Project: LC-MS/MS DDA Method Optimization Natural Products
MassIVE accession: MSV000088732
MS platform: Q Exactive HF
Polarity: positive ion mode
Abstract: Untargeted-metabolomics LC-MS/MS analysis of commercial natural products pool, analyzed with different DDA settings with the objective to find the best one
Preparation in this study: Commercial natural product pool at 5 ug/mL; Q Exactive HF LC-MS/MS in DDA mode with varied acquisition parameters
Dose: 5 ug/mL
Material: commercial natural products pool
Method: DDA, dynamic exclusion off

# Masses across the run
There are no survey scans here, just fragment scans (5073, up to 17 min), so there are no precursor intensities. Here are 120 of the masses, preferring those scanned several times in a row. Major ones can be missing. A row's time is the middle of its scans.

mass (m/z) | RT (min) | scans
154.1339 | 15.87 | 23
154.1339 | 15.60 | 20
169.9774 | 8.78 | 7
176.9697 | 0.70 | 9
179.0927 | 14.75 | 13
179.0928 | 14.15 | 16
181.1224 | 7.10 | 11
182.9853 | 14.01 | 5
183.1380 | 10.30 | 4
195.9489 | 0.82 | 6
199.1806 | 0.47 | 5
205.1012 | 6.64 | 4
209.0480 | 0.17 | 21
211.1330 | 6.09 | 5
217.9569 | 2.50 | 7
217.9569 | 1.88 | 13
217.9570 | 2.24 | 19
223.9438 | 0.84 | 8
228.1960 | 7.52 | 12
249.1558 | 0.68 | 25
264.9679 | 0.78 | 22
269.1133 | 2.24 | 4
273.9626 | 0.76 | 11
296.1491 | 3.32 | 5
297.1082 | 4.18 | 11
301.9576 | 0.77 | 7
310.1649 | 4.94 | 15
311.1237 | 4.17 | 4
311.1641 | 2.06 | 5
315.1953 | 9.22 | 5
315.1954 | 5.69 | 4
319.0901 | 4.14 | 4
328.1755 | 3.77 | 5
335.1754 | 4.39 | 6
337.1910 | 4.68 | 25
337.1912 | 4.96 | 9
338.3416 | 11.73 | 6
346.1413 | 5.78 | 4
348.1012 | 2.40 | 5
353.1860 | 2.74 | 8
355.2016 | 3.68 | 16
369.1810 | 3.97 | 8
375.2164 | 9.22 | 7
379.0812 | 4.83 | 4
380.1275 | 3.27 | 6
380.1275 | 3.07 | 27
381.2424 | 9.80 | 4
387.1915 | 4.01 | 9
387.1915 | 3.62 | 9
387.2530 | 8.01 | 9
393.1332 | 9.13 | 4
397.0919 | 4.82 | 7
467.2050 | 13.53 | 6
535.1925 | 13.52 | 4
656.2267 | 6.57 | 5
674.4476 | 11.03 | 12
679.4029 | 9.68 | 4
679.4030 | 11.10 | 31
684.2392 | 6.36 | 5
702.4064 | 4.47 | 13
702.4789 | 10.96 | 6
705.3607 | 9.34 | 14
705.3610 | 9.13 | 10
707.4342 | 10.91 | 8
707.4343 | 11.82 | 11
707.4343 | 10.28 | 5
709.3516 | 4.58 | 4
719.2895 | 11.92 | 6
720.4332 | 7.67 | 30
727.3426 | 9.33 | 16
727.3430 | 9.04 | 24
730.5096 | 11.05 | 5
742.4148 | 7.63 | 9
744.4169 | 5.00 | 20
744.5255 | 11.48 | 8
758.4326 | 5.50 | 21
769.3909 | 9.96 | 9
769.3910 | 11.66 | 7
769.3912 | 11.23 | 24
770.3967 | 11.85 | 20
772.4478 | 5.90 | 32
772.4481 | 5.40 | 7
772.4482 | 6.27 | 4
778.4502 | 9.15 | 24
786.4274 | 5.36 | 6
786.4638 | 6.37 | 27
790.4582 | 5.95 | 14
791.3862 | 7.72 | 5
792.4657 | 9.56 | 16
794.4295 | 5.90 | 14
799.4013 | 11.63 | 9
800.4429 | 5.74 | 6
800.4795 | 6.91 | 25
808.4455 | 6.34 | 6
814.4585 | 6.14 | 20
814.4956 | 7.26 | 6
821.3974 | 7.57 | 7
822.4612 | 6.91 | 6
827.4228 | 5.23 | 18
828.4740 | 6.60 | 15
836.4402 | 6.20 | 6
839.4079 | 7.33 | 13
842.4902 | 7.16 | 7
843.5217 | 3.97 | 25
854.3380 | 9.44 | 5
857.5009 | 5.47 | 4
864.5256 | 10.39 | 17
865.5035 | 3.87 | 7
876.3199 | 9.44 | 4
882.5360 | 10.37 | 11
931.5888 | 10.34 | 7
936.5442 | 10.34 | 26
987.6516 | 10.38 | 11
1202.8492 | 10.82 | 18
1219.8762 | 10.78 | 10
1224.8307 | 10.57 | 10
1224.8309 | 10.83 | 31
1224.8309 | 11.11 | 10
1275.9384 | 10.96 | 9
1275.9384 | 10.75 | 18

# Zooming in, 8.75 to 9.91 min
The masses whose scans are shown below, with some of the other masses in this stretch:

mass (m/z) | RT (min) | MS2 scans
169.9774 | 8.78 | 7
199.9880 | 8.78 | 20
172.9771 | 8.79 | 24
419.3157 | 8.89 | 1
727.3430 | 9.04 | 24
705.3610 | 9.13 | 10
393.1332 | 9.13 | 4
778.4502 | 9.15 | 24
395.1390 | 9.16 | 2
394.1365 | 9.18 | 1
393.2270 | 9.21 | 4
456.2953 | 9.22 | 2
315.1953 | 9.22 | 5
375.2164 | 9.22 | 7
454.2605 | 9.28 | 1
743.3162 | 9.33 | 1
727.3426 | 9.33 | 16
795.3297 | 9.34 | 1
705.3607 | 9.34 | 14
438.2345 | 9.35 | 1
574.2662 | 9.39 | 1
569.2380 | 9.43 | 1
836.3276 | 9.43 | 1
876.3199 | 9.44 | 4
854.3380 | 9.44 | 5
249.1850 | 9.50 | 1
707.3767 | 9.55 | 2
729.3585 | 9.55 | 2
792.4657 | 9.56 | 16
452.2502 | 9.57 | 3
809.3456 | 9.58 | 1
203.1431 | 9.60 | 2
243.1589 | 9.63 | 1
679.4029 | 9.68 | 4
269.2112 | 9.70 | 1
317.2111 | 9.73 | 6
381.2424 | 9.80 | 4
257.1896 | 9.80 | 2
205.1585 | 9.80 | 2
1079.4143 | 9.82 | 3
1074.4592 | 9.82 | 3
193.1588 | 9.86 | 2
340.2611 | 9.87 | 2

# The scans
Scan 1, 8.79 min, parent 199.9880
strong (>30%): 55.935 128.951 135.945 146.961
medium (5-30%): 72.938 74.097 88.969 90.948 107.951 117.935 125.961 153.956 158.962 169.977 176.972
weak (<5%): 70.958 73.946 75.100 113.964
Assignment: Likely inorganic or metal-containing ion.

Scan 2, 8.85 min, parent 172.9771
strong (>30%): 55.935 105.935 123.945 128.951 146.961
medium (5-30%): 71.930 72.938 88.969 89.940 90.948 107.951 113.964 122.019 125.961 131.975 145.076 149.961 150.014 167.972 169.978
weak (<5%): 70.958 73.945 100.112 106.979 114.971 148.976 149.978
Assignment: Likely inorganic or metal-containing ion.

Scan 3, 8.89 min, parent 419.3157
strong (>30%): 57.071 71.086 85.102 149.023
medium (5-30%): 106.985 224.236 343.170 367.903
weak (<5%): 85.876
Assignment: C26H43O4+; most likely C26H42O4 as [M+H]+. No structure assigned.
Peaks:
  149.023 C8H5O3+
  85.102 C6H13+
  71.086 C5H11+
  57.071 C4H9+

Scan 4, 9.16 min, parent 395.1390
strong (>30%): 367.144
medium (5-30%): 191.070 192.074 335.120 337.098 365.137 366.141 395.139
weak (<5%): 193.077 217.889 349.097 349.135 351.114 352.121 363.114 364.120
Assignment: Mass differences fit CO to 367.144. Ranked ion formulas (unconfirmed): C25H19N2O3+ 0.87. The first would be C25H18N2O3 as [M+H]+. Under C25H19N2O3+: assigned ions: 367.144 C24H19N2O2+, 363.114 C24H15N2O2+, 337.098 C22H13N2O2+, 193.077 C13H9N2+, 191.070 C11H11O3+.

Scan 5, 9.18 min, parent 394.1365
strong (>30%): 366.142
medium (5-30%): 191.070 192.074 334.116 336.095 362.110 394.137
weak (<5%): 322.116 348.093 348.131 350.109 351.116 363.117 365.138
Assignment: The ion is C23H21O6+. The selected precursor is its M+1 isotope peak.

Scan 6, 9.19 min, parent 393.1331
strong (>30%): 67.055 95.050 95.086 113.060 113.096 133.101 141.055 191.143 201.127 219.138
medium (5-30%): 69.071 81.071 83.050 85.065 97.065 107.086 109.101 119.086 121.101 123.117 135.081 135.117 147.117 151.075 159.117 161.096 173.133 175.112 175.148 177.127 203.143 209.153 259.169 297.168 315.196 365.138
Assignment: C23H21O6+; most likely C23H22O7 as [M+H-H2O]+. No structure assigned. A better scan would help confirm this.
Peaks:
  365.138 C22H21O5+ (loss of CO)
  175.112 C12H15O+
  161.096 C11H13O+
  159.117 C12H15+
  151.075 C9H11O2+
  147.117 C11H15+
  141.055 C7H9O3+
  135.081 C9H11O+
  133.101 C10H13+
  121.101 C9H13+
  119.086 C9H11+
  113.096 C7H13O+
  113.060 C6H9O2+
  109.101 C8H13+
  107.086 C8H11+
  97.065 C6H9O+
  95.086 C7H11+
  95.050 C6H7O+
  85.065 C5H9O+
  83.050 C5H7O+
  81.071 C6H9+
  69.071 C5H9+
  67.055 C5H7+
Chance of each structure for C23H22O7 [M+H-H2O]+:
  Sarcolobine, COc1cc2c(cc1OC)C1(O)C(=O)c3ccc4c(c3OC1CO2)C1C(O4)C1(C)C, p=14%
  [IIN-based: Match], C=C(C)C1Cc2c(ccc3c2OC2COc4cc(OC)c(OC)cc4C2(O)C3=O)O1, p=10%
  not listed, p=76%

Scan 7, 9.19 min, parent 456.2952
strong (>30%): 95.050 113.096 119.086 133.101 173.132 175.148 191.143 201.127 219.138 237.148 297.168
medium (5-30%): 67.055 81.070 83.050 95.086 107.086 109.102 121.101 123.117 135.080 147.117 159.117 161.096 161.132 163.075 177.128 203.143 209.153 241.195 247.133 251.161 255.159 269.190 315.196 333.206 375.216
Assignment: [M+NH4]+ of C24H38O7; a weak lead is C=CC1(C)CC(=O)C2(O)C(C)(O1)C(OC(=O)CCC)C(O)C1C(C)(C)CCC(O)C12C or something close to it. Likely class: Prenol lipids.
Peaks:
  375.216 C22H31O5+
  255.159 C14H23O4+
  247.133 C15H19O3+
  241.195 C18H25+
  237.148 C14H21O3+
  219.138 C14H19O2+
  209.153 C13H21O2+
  203.143 C14H19O+
  201.127 C14H17O+
  191.143 C13H19O+
  177.128 C12H17O+
  175.148 C13H19+
  173.132 C13H17+
  163.075 C10H11O2+
  161.132 C12H17+
  161.096 C11H13O+
  159.117 C12H15+
  147.117 C11H15+
  135.080 C9H11O+
  133.101 C10H13+
  123.117 C9H15+
  121.101 C9H13+
  119.086 C9H11+
  113.096 C7H13O+
  109.102 C8H13+
  107.086 C8H11+
  95.086 C7H11+
  95.050 C6H7O+
  83.050 C5H7O+
  81.070 C6H9+
  67.055 C5H7+

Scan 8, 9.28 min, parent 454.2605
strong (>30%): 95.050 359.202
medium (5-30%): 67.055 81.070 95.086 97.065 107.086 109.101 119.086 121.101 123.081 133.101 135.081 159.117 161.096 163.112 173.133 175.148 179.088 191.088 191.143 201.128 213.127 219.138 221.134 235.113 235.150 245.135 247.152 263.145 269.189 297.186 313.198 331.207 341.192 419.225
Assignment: Fragments with one fitting formula: 173.133 C13H17+, 163.112 C11H15O+, 159.117 C12H15+, 135.081 C9H11O+, 133.101 C10H13+, 123.081 C8H11O+, 121.101 C9H13+, 119.086 C9H11+, 109.101 C8H13+, 107.086 C8H11+, 95.086 C7H11+, 95.050 C6H7O+, 81.070 C6H9+.

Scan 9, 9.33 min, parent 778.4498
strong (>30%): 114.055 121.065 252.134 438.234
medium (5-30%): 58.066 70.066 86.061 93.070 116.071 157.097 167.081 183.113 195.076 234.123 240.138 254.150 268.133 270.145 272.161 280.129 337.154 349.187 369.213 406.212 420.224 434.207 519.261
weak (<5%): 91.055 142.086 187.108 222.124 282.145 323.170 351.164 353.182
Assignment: Fragments with one fitting formula: 167.081 C8H11N2O2+, 157.097 C7H13N2O2+, 121.065 C8H9O+, 116.071 C5H10NO2+, 114.055 C5H8NO2+, 93.070 C7H9+, 86.061 C4H8NO+.

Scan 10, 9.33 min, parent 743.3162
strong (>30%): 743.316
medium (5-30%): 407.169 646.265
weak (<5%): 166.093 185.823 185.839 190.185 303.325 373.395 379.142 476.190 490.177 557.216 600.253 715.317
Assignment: [M+K]+ of C37H48N6O8; a weak lead is Antibiotic A-54556B, CC=CC=CC=CC(=O)NC(Cc1ccccc1)C(=O)NC1COC(=O)C2CCCN2C(=O)C(C)NC(=O)C(C)N(C)C(=O)C2CCCN2C1=O or something close to it. Likely class: Peptidomimetics. Another ion of the same compound would help confirm this.
Peaks:
  743.316 C37H48KN6O8+ (precursor)
  646.265 C32H41KN5O7+ (loss of C5H7NO)
  476.190 C20H31KN5O6+
  407.169 C17H28KN4O5+
  379.142 C20H24KN2O3+

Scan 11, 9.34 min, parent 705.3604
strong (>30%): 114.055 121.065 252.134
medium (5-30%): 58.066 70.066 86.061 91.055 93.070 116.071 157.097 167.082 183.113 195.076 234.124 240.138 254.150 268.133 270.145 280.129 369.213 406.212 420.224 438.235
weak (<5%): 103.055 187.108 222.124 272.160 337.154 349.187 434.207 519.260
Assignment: Appears at about the same time as scan 10, and the two masses fit one molecule, C37H48N6O8, as [M+K]+ there and [M+H]+ here. [M+H]+ of C37H48N6O8; a weak lead is Antibiotic A-54556B, CC=CC=CC=CC(=O)NC(Cc1ccccc1)C(=O)NC1COC(=O)C2CCCN2C(=O)C(C)NC(=O)C(C)N(C)C(=O)C2CCCN2C1=O or something close to it. Likely class: Peptidomimetics.
Peaks:
  438.235 C20H32N5O6+
  420.224 C20H30N5O5+
  406.212 C24H28N3O3+
  369.213 C17H29N4O5+
  280.129 C13H18N3O4+
  272.160 C12H22N3O4+
  270.145 C12H20N3O4+
  268.133 C17H18NO2+
  254.150 C12H20N3O3+
  252.134 C12H18N3O3+
  240.138 C16H18NO+
  234.124 C12H16N3O2+
  195.076 C9H11N2O3+
  183.113 C9H15N2O2+
  167.082 C8H11N2O2+
  157.097 C7H13N2O2+
  121.065 C8H9O+
  116.071 C5H10NO2+
  114.055 C5H8NO2+
  93.070 C7H9+
  91.055 C7H7+
  86.061 C4H8NO+
  70.066 C4H8N+
  58.066 C3H8N+

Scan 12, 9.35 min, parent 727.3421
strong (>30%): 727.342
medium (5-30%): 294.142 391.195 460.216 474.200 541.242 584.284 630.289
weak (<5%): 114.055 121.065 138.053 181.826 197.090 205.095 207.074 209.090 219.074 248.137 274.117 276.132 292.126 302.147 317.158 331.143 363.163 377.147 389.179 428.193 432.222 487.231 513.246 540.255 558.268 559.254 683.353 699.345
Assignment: Comes out with scan 10, and the two masses fit one molecule, C37H48N6O8, as [M+K]+ there and [M+Na]+ here. [M+Na]+ of C37H48N6O8; a weak lead is Antibiotic A-54556B, CC=CC=CC=CC(=O)NC(Cc1ccccc1)C(=O)NC1COC(=O)C2CCCN2C(=O)C(C)NC(=O)C(C)N(C)C(=O)C2CCCN2C1=O or something close to it. Likely class: Peptidomimetics.
Peaks:
  727.342 C37H48N6NaO8+ (precursor)
  683.353 C36H48N6NaO6+ (loss of CO2)
  630.289 C32H41N5NaO7+ (loss of C5H7NO)
  584.284 C31H39N5NaO5+
  559.254 C29H36N4NaO6+
  558.268 C29H37N5NaO5+
  460.216 C20H31N5NaO6+
  432.222 C19H31N5NaO5+
  428.193 C21H26N5O5+
  363.163 C12H23N6O7+
  331.143 C19H20N2NaO2+
  294.142 C12H21N3NaO4+
  292.126 C9H18N5O6+
  276.132 C12H19N3NaO3+
  274.117 C12H17N3NaO3+
  248.137 C11H19N3NaO2+
  219.074 C9H12N2NaO3+
  209.090 C8H14N2NaO3+
  207.074 C8H12N2NaO3+
  205.095 C9H14N2NaO2+
  197.090 C7H14N2NaO3+
  138.053 C5H9NNaO2+
  121.065 C8H9O+
  114.055 C5H8NO2+

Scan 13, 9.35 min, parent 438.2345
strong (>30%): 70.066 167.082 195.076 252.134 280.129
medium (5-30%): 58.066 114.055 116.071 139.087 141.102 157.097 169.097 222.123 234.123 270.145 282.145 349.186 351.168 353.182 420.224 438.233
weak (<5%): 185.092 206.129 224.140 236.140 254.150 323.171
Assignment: C20H32N5O6+; most likely C20H31N5O6 as [M+H]+. No structure assigned.
Peaks:
  438.233 C20H32N5O6+ (precursor)
  420.224 C20H30N5O5+ (loss of H2O)
  353.182 C16H25N4O5+ (loss of C4H7NO)
  349.186 C17H25N4O4+ (loss of C3H7NO2)
  323.171 C15H23N4O4+
  282.145 C13H20N3O4+
  280.129 C13H18N3O4+
  270.145 C12H20N3O4+
  254.150 C12H20N3O3+
  252.134 C12H18N3O3+
  234.123 C12H16N3O2+
  224.140 C11H18N3O2+
  222.123 C11H16N3O2+
  195.076 C9H11N2O3+
  185.092 C8H13N2O3+
  169.097 C8H13N2O2+
  167.082 C8H11N2O2+
  157.097 C7H13N2O2+
  141.102 C7H13N2O+
  139.087 C7H11N2O+
  116.071 C5H10NO2+
  114.055 C5H8NO2+
  70.066 C4H8N+
  58.066 C3H8N+
Chance of each structure for C20H31N5O6 [M+H]+:
  CC1NC(=O)C(C)N(C)C(=O)C2CCCN2C(=O)C(N)COC(=O)C2CCCN2C1=O, p=23%
  not listed, p=77%

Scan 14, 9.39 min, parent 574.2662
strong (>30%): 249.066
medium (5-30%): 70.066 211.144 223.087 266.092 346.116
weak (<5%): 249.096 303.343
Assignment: Tentative composition C31H36N5O6+.
Peaks:
  266.092 C15H12N3O2+
  249.066 C15H9N2O2+
  223.087 C14H11N2O+
  211.144 C11H19N2O2+
  70.066 C4H8N+

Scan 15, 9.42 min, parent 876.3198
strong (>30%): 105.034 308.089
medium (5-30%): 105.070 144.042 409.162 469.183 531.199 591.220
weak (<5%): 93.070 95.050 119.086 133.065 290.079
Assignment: Tentatively Paclitaxel, CC(=O)OC1C(=O)C2(C)C(O)CC3OCC3(OC(C)=O)C2C(OC(=O)c2ccccc2)C2(O)CC(OC(=O)C(O)C(NC(=O)c3ccccc3)c3ccccc3)C(C)=C1C2(C)C (C47H51NO14, [M+Na]+). Likely class: Prenol lipids.
Peaks:
  591.220 C31H36NaO10+
  531.199 C29H32NaO8+
  409.162 C22H26NaO6+
  308.089 C16H15NNaO4+
  290.079 C16H13NNaO3+
  144.042 C7H7NNaO+
  133.065 C9H9O+
  105.070 C8H9+
  105.034 C7H5O+
  95.050 C6H7O+
Chance of each structure for C47H51NO14 [M+Na]+:
  Paclitaxel, CC(=O)OC1C(=O)C2(C)C(O)CC3OCC3(OC(C)=O)C2C(OC(=O)c2ccccc2)C2(O)CC(OC(=O)C(O)C(NC(=O)c3ccccc3)c3ccccc3)C(C)=C1C2(C)C, p=56%
  CC(=O)OC1C(=O)C2(C)C(O)CC3OCC3(OC(=O)c3ccccc3)C2C(OC(C)=O)C2(O)CC(OC(=O)C(O)C(NC(=O)c3ccccc3)c3ccccc3)C(C)=C1C2(C)C, p=5%
  CC(=O)OC1C(=O)C2(C)C(O)CC(OC(C)=O)C3(CO3)C2C(OC(=O)c2ccccc2)C2(O)CC(OC(=O)C(O)C(NC(=O)c3ccccc3)c3ccccc3)C(C)=C1C2(C)C, p=4%
  not listed, p=35%

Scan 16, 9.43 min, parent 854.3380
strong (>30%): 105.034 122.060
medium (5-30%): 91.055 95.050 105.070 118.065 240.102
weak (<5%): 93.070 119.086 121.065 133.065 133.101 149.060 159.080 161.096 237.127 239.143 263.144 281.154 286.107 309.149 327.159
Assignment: Elutes with scan 15, and together they fit one molecule, C47H51NO14, as [M+Na]+ there and [M+H]+ here. Tentatively Paclitaxel, CC(=O)OC1C(=O)C2(C)C(O)CC3OCC3(OC(C)=O)C2C(OC(=O)c2ccccc2)C2(O)CC(OC(=O)C(O)C(NC(=O)c3ccccc3)c3ccccc3)C(C)=C1C2(C)C (C47H51NO14, [M+H]+). Likely class: Prenol lipids.
Peaks:
  286.107 C16H16NO4+
  281.154 C19H21O2+
  240.102 C15H14NO2+
  133.065 C9H9O+
  122.060 C7H8NO+
  121.065 C8H9O+
  118.065 C8H8N+
  105.070 C8H9+
  105.034 C7H5O+
  95.050 C6H7O+
  91.055 C7H7+
Chance of each structure for C47H51NO14 [M+H]+:
  Paclitaxel, CC(=O)OC1C(=O)C2(C)C(O)CC3OCC3(OC(C)=O)C2C(OC(=O)c2ccccc2)C2(O)CC(OC(=O)C(O)C(NC(=O)c3ccccc3)c3ccccc3)C(C)=C1C2(C)C, p=53%
  CC(=O)OC1C(=O)C2(C)C(O)CC3OCC3(OC(=O)c3ccccc3)C2C(OC(C)=O)C2(O)CC(OC(=O)C(O)C(NC(=O)c3ccccc3)c3ccccc3)C(C)=C1C2(C)C, p=5%
  not listed, p=42%

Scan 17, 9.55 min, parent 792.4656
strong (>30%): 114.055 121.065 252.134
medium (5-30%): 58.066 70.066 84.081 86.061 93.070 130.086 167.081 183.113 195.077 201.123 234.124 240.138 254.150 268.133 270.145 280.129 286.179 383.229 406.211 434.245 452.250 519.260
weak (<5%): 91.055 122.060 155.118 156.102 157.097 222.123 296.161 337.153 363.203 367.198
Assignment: Fragments with one fitting formula: 167.081 C8H11N2O2+, 130.086 C6H12NO2+, 121.065 C8H9O+, 114.055 C5H8NO2+, 93.070 C7H9+, 86.061 C4H8NO+, 84.081 C5H10N+. Possible markers: 84.081 (lysine or pipecolate immonium).

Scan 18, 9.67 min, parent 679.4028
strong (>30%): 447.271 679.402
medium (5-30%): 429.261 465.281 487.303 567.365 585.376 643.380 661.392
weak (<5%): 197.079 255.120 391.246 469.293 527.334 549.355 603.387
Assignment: [M+Na]+ of C35H60O11; a weak lead is Monensin B, COC(C(C)C(=O)O)C(C)C1OC2(CCC(C)(C3CCC(C)(C4OC(C5OC(O)(CO)C(C)CC5C)CC4C)O3)O2)CC(O)C1C or something close to it.
Peaks:
  679.402 C35H60NaO11+ (precursor)
  661.392 C35H58NaO10+ (loss of H2O)
  603.387 C33H56NaO8+ (loss of C2H4O3)
  585.376 C33H54NaO7+ (loss of C2H6O4)
  527.334 C30H48NaO6+
  487.303 C27H44NaO6+
  469.293 C27H42NaO5+
  447.271 C24H40NaO6+
  429.261 C24H38NaO5+
  391.246 C21H36NaO5+
  255.120 C11H20NaO5+
  197.079 C8H14NaO4+
Chance of each structure for C35H60O11 [M+Na]+:
  Monensin B, COC(C(C)C(=O)O)C(C)C1OC2(CCC(C)(C3CCC(C)(C4OC(C5OC(O)(CO)C(C)CC5C)CC4C)O3)O2)CC(O)C1C, p=26%
  not listed, p=74%

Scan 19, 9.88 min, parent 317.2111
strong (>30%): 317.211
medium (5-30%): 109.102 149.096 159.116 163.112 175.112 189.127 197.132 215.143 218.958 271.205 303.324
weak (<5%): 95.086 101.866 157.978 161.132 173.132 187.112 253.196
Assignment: C20H29O3+; most likely C20H28O3 as [M+H]+. No structure assigned. Likely class: Prenol lipids.
Peaks:
  317.211 C20H29O3+ (precursor)
  271.205 C19H27O+ (loss of CH2O2)
  253.196 C19H25+ (loss of CH2O2 + H2O)
  215.143 C15H19O+
  197.132 C15H17+
  189.127 C13H17O+
  187.112 C13H15O+
  175.112 C12H15O+
  173.132 C13H17+
  163.112 C11H15O+
  161.132 C12H17+
  149.096 C10H13O+
  109.102 C8H13+
  95.086 C7H11+
Chance of each structure for C20H28O3 [M+H]+:
  C=CC1(C)CCC2=C(CCC3C(C)(C(=O)O)CCCC23C)C1=O, p=25%
  7-oxo-13-epi-pimara-8,15-dien-18-oic acid, C=CC1(C)CCC2=C(C1)C(=O)CC1C(C)(C(=O)O)CCCC21C, p=19%
  CC(C)C1=CCC2C(=CCC3C(C)(C(=O)O)CCCC23C)C1=O, p=9%
  CC1=CC23CCC4C(C)(C(=O)O)CCCC4(C)C2CC1C(=O)C3, p=3%
  C=C1C(=O)C23CCC1CC2C1(C)CCCC(C)(C(=O)O)C1CC3, p=3%
  not listed, p=41%

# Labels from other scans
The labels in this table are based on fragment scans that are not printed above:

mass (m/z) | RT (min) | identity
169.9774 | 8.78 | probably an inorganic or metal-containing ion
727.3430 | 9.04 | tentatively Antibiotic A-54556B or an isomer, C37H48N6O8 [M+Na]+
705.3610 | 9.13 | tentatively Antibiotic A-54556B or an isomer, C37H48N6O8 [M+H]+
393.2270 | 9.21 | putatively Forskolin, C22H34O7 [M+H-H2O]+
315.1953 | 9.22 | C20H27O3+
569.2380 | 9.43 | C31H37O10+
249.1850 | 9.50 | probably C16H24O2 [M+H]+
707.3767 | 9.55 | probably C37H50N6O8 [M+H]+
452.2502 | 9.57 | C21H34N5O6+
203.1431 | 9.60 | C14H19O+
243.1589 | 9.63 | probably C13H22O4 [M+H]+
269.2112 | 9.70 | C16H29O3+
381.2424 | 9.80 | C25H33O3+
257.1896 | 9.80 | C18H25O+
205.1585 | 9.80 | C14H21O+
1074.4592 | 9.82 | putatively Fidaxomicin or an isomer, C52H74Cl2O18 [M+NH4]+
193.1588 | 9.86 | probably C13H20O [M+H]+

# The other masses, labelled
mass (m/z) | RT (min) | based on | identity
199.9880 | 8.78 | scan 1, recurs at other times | probably an inorganic or metal-containing ion (perhaps background, or a peak's tail)
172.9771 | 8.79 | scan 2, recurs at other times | probably an inorganic or metal-containing ion (perhaps background, or a peak's tail)
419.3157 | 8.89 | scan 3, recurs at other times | probably C26H42O4 [M+H]+ (perhaps background, or a peak's tail)
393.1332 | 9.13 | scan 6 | probably C23H22O7 [M+H-H2O]+
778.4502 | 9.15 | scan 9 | unassigned
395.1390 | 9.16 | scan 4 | unassigned
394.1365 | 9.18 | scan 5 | perhaps an isotope peak of C23H21O6+
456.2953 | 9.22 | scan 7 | tentatively C=CC1(C)CC(=O)C2(O)C(C)(O1)C(OC(=O)CCC)C(O)C1C(C)(C)CCC(O)C12C or an isomer, C24H38O7 [M+NH4]+
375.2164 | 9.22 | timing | probably [M+H-2H2O]+ of the molecule that gives 393.2270 (putatively Forskolin)
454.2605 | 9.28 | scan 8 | unassigned
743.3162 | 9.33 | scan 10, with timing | probably [M+K]+ of the molecule that gives 705.3607 (tentatively Antibiotic A-54556B or an isomer)
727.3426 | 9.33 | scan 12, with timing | probably [M+Na]+ of the molecule that gives 705.3607 (tentatively Antibiotic A-54556B or an isomer)
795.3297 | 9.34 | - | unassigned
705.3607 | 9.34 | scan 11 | tentatively Antibiotic A-54556B or an isomer, C37H48N6O8 [M+H]+
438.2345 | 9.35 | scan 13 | probably C20H31N5O6 [M+H]+
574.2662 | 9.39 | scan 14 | tentatively C31H36N5O6+
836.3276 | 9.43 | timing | probably [M+H-H2O]+ of the molecule that gives 854.3380 (tentatively Paclitaxel)
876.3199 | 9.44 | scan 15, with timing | probably [M+Na]+ of the molecule that gives 854.3380 (tentatively Paclitaxel)
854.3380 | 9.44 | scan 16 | tentatively Paclitaxel, C47H51NO14 [M+H]+
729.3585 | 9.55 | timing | probably [M+Na]+ of the molecule that gives 707.3767 (C37H50N6O8)
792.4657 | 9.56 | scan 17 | unassigned
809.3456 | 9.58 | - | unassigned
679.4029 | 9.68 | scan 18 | tentatively Monensin B or an isomer, C35H60O11 [M+Na]+
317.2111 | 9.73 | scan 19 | probably C20H28O3 [M+H]+
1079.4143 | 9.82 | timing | probably [M+Na]+ of the molecule that gives 1074.4592 (putatively Fidaxomicin or an isomer)
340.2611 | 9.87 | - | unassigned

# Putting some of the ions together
- At 9.21 min, 2 masses probably come from one molecule, putatively Forskolin (C22H34O7): 393.2270 [M+H-H2O]+ and 375.2164 [M+H-2H2O]+.
- At 9.34 min, 3 masses probably come from one molecule, tentatively Antibiotic A-54556B or an isomer (C37H48N6O8): 705.3607 [M+H]+, 727.3426 [M+Na]+ and 743.3162 [M+K]+.
- At 9.44 min, 3 masses probably come from one molecule, tentatively Paclitaxel (C47H51NO14): 854.3380 [M+H]+, 876.3199 [M+Na]+ and 836.3276 [M+H-H2O]+.
- At 9.55 min, 2 masses probably come from one molecule, C37H50N6O8: 707.3767 [M+H]+ and 729.3585 [M+Na]+.
- At 9.82 min, 2 masses probably come from one molecule, putatively Fidaxomicin or an isomer (C52H74Cl2O18): 1074.4592 [M+NH4]+ and 1079.4143 [M+Na]+.